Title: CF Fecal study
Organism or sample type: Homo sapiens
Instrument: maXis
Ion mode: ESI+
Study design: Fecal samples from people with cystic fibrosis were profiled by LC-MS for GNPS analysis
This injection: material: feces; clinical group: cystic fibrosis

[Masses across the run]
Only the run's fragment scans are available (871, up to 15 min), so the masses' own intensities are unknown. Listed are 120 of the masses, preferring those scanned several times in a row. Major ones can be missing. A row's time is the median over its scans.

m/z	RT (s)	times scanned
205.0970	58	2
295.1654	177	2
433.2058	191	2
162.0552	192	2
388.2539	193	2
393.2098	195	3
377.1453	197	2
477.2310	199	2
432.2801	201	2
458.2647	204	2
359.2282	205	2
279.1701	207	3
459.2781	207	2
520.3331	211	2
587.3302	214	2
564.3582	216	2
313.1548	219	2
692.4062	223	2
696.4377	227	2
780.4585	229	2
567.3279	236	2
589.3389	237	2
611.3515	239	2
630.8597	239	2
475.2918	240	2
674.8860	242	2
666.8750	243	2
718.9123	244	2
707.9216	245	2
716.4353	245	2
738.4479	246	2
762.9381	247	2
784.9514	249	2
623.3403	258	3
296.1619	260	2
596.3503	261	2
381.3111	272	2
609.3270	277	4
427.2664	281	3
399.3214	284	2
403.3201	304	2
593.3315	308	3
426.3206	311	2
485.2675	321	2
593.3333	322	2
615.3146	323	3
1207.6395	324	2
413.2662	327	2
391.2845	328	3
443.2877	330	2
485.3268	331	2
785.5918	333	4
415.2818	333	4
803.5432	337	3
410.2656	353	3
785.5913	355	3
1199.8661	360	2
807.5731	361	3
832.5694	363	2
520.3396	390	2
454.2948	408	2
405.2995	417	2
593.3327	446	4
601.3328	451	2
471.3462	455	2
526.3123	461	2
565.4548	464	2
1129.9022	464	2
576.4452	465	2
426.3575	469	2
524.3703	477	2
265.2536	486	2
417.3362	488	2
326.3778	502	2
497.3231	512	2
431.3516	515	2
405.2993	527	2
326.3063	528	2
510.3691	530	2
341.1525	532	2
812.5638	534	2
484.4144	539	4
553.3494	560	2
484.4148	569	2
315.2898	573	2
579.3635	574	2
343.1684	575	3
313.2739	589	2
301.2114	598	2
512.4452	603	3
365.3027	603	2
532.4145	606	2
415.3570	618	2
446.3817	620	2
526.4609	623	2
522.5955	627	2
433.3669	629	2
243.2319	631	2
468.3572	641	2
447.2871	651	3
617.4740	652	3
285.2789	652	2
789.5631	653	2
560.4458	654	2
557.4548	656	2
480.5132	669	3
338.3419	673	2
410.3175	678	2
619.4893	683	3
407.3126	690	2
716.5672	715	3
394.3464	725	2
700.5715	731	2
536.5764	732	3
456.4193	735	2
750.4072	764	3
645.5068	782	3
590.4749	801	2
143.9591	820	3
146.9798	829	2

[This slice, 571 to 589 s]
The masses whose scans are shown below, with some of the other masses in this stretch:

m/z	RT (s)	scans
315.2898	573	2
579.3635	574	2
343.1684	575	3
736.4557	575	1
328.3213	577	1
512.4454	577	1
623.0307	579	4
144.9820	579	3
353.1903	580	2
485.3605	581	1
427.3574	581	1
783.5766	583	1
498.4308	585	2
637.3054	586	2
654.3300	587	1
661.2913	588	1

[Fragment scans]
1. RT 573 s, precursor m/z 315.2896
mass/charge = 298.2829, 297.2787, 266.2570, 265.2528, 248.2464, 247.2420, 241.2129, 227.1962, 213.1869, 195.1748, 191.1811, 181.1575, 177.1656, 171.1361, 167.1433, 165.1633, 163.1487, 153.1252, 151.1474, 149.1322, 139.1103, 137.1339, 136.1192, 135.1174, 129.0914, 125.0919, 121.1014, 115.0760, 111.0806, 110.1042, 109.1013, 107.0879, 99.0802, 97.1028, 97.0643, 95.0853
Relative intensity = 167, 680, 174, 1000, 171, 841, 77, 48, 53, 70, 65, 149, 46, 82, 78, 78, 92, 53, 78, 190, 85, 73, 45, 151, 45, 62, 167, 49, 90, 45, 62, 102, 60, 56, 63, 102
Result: Likely formula C19H38O3 ([M+H]+, ion C19H39O3+). Likely class: Fatty Acyls.
Chance of each structure for C19H38O3 [M+H]+: methyl 10-hydroxyoctadecanoate, CCCCCCCCC(O)CCCCCCCCC(=O)OC, p=15% | methyl 11-hydroxyoctadecanoate, CCCCCCCC(O)CCCCCCCCCC(=O)OC, p=11% | Methyl 12-hydroxyoctadecanoate, CCCCCCC(O)CCCCCCCCCCC(=O)OC, p=9% | methyl 13-hydroxyoctadecanoate, CCCCCC(O)CCCCCCCCCCCC(=O)OC, p=9% | methyl (9R)-9-hydroxyoctadecanoate, CCCCCCCCCC(O)CCCCCCCC(=O)OC, p=9% | not listed, p=47%
Peaks: 95.0853 = C7H11+ | 97.0643 = C6H9O+ | 99.0802 = C6H11O+ | 109.1013 = C8H13+ | 111.0806 = C7H11O+ | 115.0760 = C6H11O2+ | 121.1014 = C9H13+ | 129.0914 = C7H13O2+ | 135.1174 = C10H15+ | 149.1322 = C11H17+ | 151.1474 = C11H19+ | 163.1487 = C12H19+ | 165.1633 = C12H21+ | 167.1433 = C11H19O+ | 247.2420 = C18H31+ | 265.2528 = C18H33O+ | 297.2787 = C19H37O2+ (H2O lost)

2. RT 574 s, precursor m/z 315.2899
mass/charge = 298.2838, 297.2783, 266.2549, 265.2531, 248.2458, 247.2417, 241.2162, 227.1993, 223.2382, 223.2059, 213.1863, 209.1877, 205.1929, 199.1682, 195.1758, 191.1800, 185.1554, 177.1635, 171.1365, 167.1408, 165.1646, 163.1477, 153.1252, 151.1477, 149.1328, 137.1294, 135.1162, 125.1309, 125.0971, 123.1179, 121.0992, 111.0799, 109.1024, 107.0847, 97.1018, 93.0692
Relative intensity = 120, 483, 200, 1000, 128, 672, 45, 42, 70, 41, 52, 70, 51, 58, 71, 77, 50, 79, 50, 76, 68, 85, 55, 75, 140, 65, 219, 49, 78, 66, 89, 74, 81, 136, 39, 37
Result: Likely formula C19H38O3 ([M+H]+, ion C19H39O3+). Likely class: Fatty Acyls.
Chance of each structure for C19H38O3 [M+H]+: methyl 10-hydroxyoctadecanoate, CCCCCCCCC(O)CCCCCCCCC(=O)OC, p=15% | methyl 11-hydroxyoctadecanoate, CCCCCCCC(O)CCCCCCCCCC(=O)OC, p=11% | Methyl 12-hydroxyoctadecanoate, CCCCCCC(O)CCCCCCCCCCC(=O)OC, p=9% | methyl 13-hydroxyoctadecanoate, CCCCCC(O)CCCCCCCCCCCC(=O)OC, p=9% | methyl (9R)-9-hydroxyoctadecanoate, CCCCCCCCCC(O)CCCCCCCC(=O)OC, p=9% | not listed, p=47%
Peaks: 107.0847 = C8H11+ | 111.0799 = C7H11O+ | 135.1162 = C10H15+ | 149.1328 = C11H17+ | 151.1477 = C11H19+ | 163.1477 = C12H19+ | 165.1646 = C12H21+ | 199.1682 = C12H23O2+ | 227.1993 = C14H27O2+ (C5H12O lost) | 241.2162 = C15H29O2+ (C4H10O lost) | 247.2417 = C18H31+ | 265.2531 = C18H33O+ | 297.2783 = C19H37O2+ (H2O lost)

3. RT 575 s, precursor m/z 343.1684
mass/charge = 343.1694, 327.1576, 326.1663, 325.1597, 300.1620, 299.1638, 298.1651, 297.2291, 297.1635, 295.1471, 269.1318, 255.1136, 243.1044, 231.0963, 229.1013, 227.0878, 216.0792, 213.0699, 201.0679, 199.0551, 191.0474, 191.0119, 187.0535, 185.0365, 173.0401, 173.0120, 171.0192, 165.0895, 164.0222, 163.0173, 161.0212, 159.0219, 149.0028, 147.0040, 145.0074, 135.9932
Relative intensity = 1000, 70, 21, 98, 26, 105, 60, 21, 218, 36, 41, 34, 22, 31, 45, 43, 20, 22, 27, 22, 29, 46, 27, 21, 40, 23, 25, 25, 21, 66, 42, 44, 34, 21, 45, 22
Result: Neutral losses: HNCO to 300.1620, CH2O2 to 297.1635. Formula: undetermined. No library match.

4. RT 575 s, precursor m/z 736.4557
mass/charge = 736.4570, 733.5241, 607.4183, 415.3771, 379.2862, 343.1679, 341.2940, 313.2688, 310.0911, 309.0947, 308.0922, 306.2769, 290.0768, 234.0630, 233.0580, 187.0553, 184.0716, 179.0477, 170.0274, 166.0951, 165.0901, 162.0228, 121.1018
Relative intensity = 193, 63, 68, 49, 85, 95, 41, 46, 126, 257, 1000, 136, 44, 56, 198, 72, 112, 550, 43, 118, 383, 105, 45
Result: Likely formula C39H65N3O8S ([M+H]+, ion C39H66N3O8S+).
Peaks: 121.1018 = C9H13+ | 162.0228 = C5H8NO3S+ | 165.0901 = C10H13O2+ | 170.0274 = C7H8NO2S+ | 184.0716 = C7H10N3O3+ | 187.0553 = C3H11N2O7+ | 290.0768 = C13H12N3O5+ | 310.0911 = C14H16NO7+ | 341.2940 = C23H37N2+ | 415.3771 = C25H51O4+ | 607.4183 = C35H59O8+ | 736.4570 = C39H66N3O8S+ (precursor)

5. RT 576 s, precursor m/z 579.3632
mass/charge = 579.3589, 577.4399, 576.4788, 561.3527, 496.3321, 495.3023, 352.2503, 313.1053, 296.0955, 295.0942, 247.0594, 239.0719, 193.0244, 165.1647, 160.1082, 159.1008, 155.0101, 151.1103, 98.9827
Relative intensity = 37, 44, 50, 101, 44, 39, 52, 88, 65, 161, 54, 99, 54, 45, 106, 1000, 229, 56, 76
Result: Best ion formula, uncertain: C29H56O9P+.
Peaks: 155.0101 = C3H8O5P+ | 159.1008 = C8H15O3+ | 247.0594 = C13H11O5+ | 295.0942 = C11H20O7P+ | 561.3527 = C29H54O8P+ (H2O lost) | 579.3589 = C29H56O9P+ (precursor)

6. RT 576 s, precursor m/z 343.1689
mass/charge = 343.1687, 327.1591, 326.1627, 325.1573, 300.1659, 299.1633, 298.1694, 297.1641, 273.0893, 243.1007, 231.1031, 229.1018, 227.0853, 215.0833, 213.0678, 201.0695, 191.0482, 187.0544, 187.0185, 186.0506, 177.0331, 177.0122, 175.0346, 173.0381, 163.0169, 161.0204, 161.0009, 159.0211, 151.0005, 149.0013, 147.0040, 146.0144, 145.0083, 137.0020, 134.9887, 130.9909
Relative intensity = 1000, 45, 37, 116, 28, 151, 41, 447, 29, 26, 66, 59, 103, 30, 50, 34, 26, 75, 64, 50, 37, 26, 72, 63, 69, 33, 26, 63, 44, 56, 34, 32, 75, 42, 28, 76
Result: Neutral losses: H2O to 325.1573, CH2O2 to 297.1641. Formula: undetermined. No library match.

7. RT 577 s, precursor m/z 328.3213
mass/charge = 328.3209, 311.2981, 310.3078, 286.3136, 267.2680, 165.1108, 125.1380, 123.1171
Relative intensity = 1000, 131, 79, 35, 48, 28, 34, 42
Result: Ion formula C20H42NO2+; adduct and structure open.

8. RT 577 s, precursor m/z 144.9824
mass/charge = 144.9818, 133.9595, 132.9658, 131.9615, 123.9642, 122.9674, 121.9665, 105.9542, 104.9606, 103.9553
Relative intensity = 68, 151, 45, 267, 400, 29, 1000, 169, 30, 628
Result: Reads as inorganic or metal-containing ion.

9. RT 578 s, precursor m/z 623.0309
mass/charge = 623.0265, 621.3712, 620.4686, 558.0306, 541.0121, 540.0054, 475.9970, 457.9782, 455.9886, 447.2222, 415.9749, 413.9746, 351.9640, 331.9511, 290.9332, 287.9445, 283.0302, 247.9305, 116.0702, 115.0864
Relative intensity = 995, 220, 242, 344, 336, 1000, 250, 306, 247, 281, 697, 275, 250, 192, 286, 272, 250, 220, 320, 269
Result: Small ions: 116.0702 C5H10NO2+, 115.0864 C5H11N2O+. Formula: undetermined. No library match.

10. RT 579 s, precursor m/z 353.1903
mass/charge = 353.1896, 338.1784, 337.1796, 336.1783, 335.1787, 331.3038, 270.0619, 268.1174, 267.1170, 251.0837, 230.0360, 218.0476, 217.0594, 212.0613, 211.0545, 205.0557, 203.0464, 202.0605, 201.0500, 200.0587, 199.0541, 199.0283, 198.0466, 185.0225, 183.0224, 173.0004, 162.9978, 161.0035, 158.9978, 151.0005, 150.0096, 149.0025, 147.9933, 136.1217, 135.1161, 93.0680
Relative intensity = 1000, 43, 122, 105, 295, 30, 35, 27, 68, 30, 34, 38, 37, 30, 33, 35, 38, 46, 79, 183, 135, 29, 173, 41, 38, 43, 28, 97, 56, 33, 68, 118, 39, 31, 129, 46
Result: Neutral losses: H2O to 335.1787. Small ions: 135.1161 C10H15+. Formula: undetermined. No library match.

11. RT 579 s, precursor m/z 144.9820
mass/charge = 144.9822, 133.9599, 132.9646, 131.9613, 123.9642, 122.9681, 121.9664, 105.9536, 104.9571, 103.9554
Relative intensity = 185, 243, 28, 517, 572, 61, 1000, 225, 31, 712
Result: Reads as inorganic or metal-containing ion.

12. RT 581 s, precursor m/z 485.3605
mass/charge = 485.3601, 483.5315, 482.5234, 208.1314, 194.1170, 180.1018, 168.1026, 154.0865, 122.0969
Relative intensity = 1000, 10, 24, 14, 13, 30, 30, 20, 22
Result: Ion formula C29H50NaO4+; adduct and structure open. Another ion of the same compound would help confirm this.

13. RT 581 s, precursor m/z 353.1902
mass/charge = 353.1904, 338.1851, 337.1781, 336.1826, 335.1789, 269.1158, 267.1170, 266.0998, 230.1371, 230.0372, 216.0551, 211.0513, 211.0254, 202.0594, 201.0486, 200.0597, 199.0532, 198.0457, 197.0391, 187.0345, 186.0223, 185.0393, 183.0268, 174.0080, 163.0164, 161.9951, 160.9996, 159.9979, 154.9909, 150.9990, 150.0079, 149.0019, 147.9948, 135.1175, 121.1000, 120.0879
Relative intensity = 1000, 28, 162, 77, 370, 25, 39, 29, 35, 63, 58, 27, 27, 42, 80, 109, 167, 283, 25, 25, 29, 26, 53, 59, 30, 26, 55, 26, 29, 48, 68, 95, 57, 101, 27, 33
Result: Neutral losses: H2O to 335.1789. Small ions: 135.1175 C10H15+. Formula: undetermined. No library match.

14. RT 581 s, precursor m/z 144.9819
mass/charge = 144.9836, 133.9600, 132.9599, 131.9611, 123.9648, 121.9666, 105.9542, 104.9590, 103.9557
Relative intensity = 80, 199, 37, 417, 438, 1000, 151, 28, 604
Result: Reads as inorganic or metal-containing ion.

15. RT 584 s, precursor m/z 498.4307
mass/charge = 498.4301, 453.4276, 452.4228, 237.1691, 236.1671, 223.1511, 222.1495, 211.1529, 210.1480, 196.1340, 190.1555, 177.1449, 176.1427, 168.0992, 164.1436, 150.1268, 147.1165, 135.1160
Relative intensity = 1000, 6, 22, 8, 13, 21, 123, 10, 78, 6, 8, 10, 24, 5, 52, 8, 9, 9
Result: Best ion formula, uncertain: C33H56NO2+.
Peaks: 135.1160 = C10H15+ | 147.1165 = C11H15+ | 150.1268 = C10H16N+ | 164.1436 = C11H18N+ | 176.1427 = C12H18N+ | 196.1340 = C11H18NO2+ | 210.1480 = C12H20NO2+ | 222.1495 = C13H20NO2+ | 452.4228 = C32H54N+ (CH2O2 lost) | 498.4301 = C33H56NO2+ (precursor)

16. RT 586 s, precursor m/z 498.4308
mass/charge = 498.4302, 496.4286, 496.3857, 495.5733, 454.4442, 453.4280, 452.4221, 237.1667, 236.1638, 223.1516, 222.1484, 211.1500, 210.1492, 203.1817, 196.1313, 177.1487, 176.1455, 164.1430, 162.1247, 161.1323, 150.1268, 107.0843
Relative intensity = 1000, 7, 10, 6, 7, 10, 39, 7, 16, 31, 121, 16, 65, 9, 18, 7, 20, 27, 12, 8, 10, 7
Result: Small ions: 164.1430 C11H18N+, 161.1323 C12H17+, 150.1268 C10H16N+. Formula: undetermined. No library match.

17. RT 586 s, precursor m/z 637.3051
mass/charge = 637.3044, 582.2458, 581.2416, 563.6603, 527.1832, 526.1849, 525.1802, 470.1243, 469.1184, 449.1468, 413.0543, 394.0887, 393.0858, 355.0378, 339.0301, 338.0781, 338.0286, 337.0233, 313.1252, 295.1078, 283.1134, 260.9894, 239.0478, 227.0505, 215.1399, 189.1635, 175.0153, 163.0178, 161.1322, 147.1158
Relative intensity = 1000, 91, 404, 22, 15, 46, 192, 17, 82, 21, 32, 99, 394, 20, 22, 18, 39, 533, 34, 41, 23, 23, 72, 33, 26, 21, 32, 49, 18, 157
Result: Best ion formula, uncertain: C33H51O8P2+.
Chance of each structure for C33H50O8P2 [M+H]+: CC(C)(C)c1ccc(OP2(=O)OCC3(CO2)COP(=O)(Oc2ccc(C(C)(C)C)cc2C(C)(C)C)OC3)c(C(C)(C)C)c1, p=47% | not listed, p=53%
Peaks: 147.1158 = C11H15+ | 175.0153 = C6H8O4P+ | 337.0233 = C11H15O8P2+ | 393.0858 = C15H23O8P2+ | 413.0543 = C17H19O8P2+ | 449.1468 = C19H31O8P2+ | 469.1184 = C21H27O8P2+ | 525.1802 = C25H35O8P2+ | 581.2416 = C29H43O8P2+ (C4H8 lost) | 637.3044 = C33H51O8P2+ (precursor)

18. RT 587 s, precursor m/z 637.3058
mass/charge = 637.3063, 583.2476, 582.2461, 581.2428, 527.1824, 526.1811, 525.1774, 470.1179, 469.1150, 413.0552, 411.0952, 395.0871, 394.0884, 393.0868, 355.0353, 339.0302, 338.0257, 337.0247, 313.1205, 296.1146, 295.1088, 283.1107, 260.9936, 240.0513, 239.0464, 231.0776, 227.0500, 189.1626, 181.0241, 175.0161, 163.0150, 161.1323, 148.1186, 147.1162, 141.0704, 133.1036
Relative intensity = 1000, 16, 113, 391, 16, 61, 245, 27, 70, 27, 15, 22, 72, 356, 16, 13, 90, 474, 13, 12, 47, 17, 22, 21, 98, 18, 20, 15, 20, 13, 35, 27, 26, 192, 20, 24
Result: Best ion formula, uncertain: C33H51O8P2+.
Chance of each structure for C33H50O8P2 [M+H]+: CC(C)(C)c1ccc(OP2(=O)OCC3(CO2)COP(=O)(Oc2ccc(C(C)(C)C)cc2C(C)(C)C)OC3)c(C(C)(C)C)c1, p=47% | not listed, p=53%
Peaks: 141.0704 = C11H9+ | 147.1162 = C11H15+ | 161.1323 = C12H17+ | 163.0150 = C5H8O4P+ | 239.0464 = C11H12O4P+ | 295.1088 = C15H20O4P+ | 393.0868 = C15H23O8P2+ | 413.0552 = C17H19O8P2+ | 469.1150 = C21H27O8P2+ | 525.1774 = C25H35O8P2+ | 581.2428 = C29H43O8P2+ (C4H8 lost) | 637.3063 = C33H51O8P2+ (precursor)

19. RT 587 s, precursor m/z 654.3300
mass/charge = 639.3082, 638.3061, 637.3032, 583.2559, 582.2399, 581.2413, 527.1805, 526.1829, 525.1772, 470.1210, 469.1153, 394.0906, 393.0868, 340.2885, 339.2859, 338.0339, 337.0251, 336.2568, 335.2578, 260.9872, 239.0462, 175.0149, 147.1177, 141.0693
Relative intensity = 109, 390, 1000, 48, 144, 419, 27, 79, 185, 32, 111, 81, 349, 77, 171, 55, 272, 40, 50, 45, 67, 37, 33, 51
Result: Neutral losses: NH3 to 637.3032. Small ions: 141.0693 C11H9+. Formula: undetermined. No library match.

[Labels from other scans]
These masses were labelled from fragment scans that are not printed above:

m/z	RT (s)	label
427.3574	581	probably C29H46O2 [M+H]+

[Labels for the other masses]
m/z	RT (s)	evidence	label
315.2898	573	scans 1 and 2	probably C19H38O3 [M+H]+
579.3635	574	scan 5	tentatively C29H56O9P+
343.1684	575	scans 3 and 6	unknown
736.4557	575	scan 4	probably C39H65N3O8S [M+H]+
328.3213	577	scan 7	probably C20H42NO2+
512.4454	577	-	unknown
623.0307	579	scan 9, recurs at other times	unknown (perhaps background, or a peak's tail)
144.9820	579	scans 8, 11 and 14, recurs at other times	probably an inorganic or metal-containing ion (perhaps background, or a peak's tail)
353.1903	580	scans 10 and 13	unknown
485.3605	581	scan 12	probably C29H50NaO4+
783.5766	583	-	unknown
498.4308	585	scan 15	tentatively C33H56NO2+
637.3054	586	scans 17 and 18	tentatively C33H51O8P2+
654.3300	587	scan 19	unknown
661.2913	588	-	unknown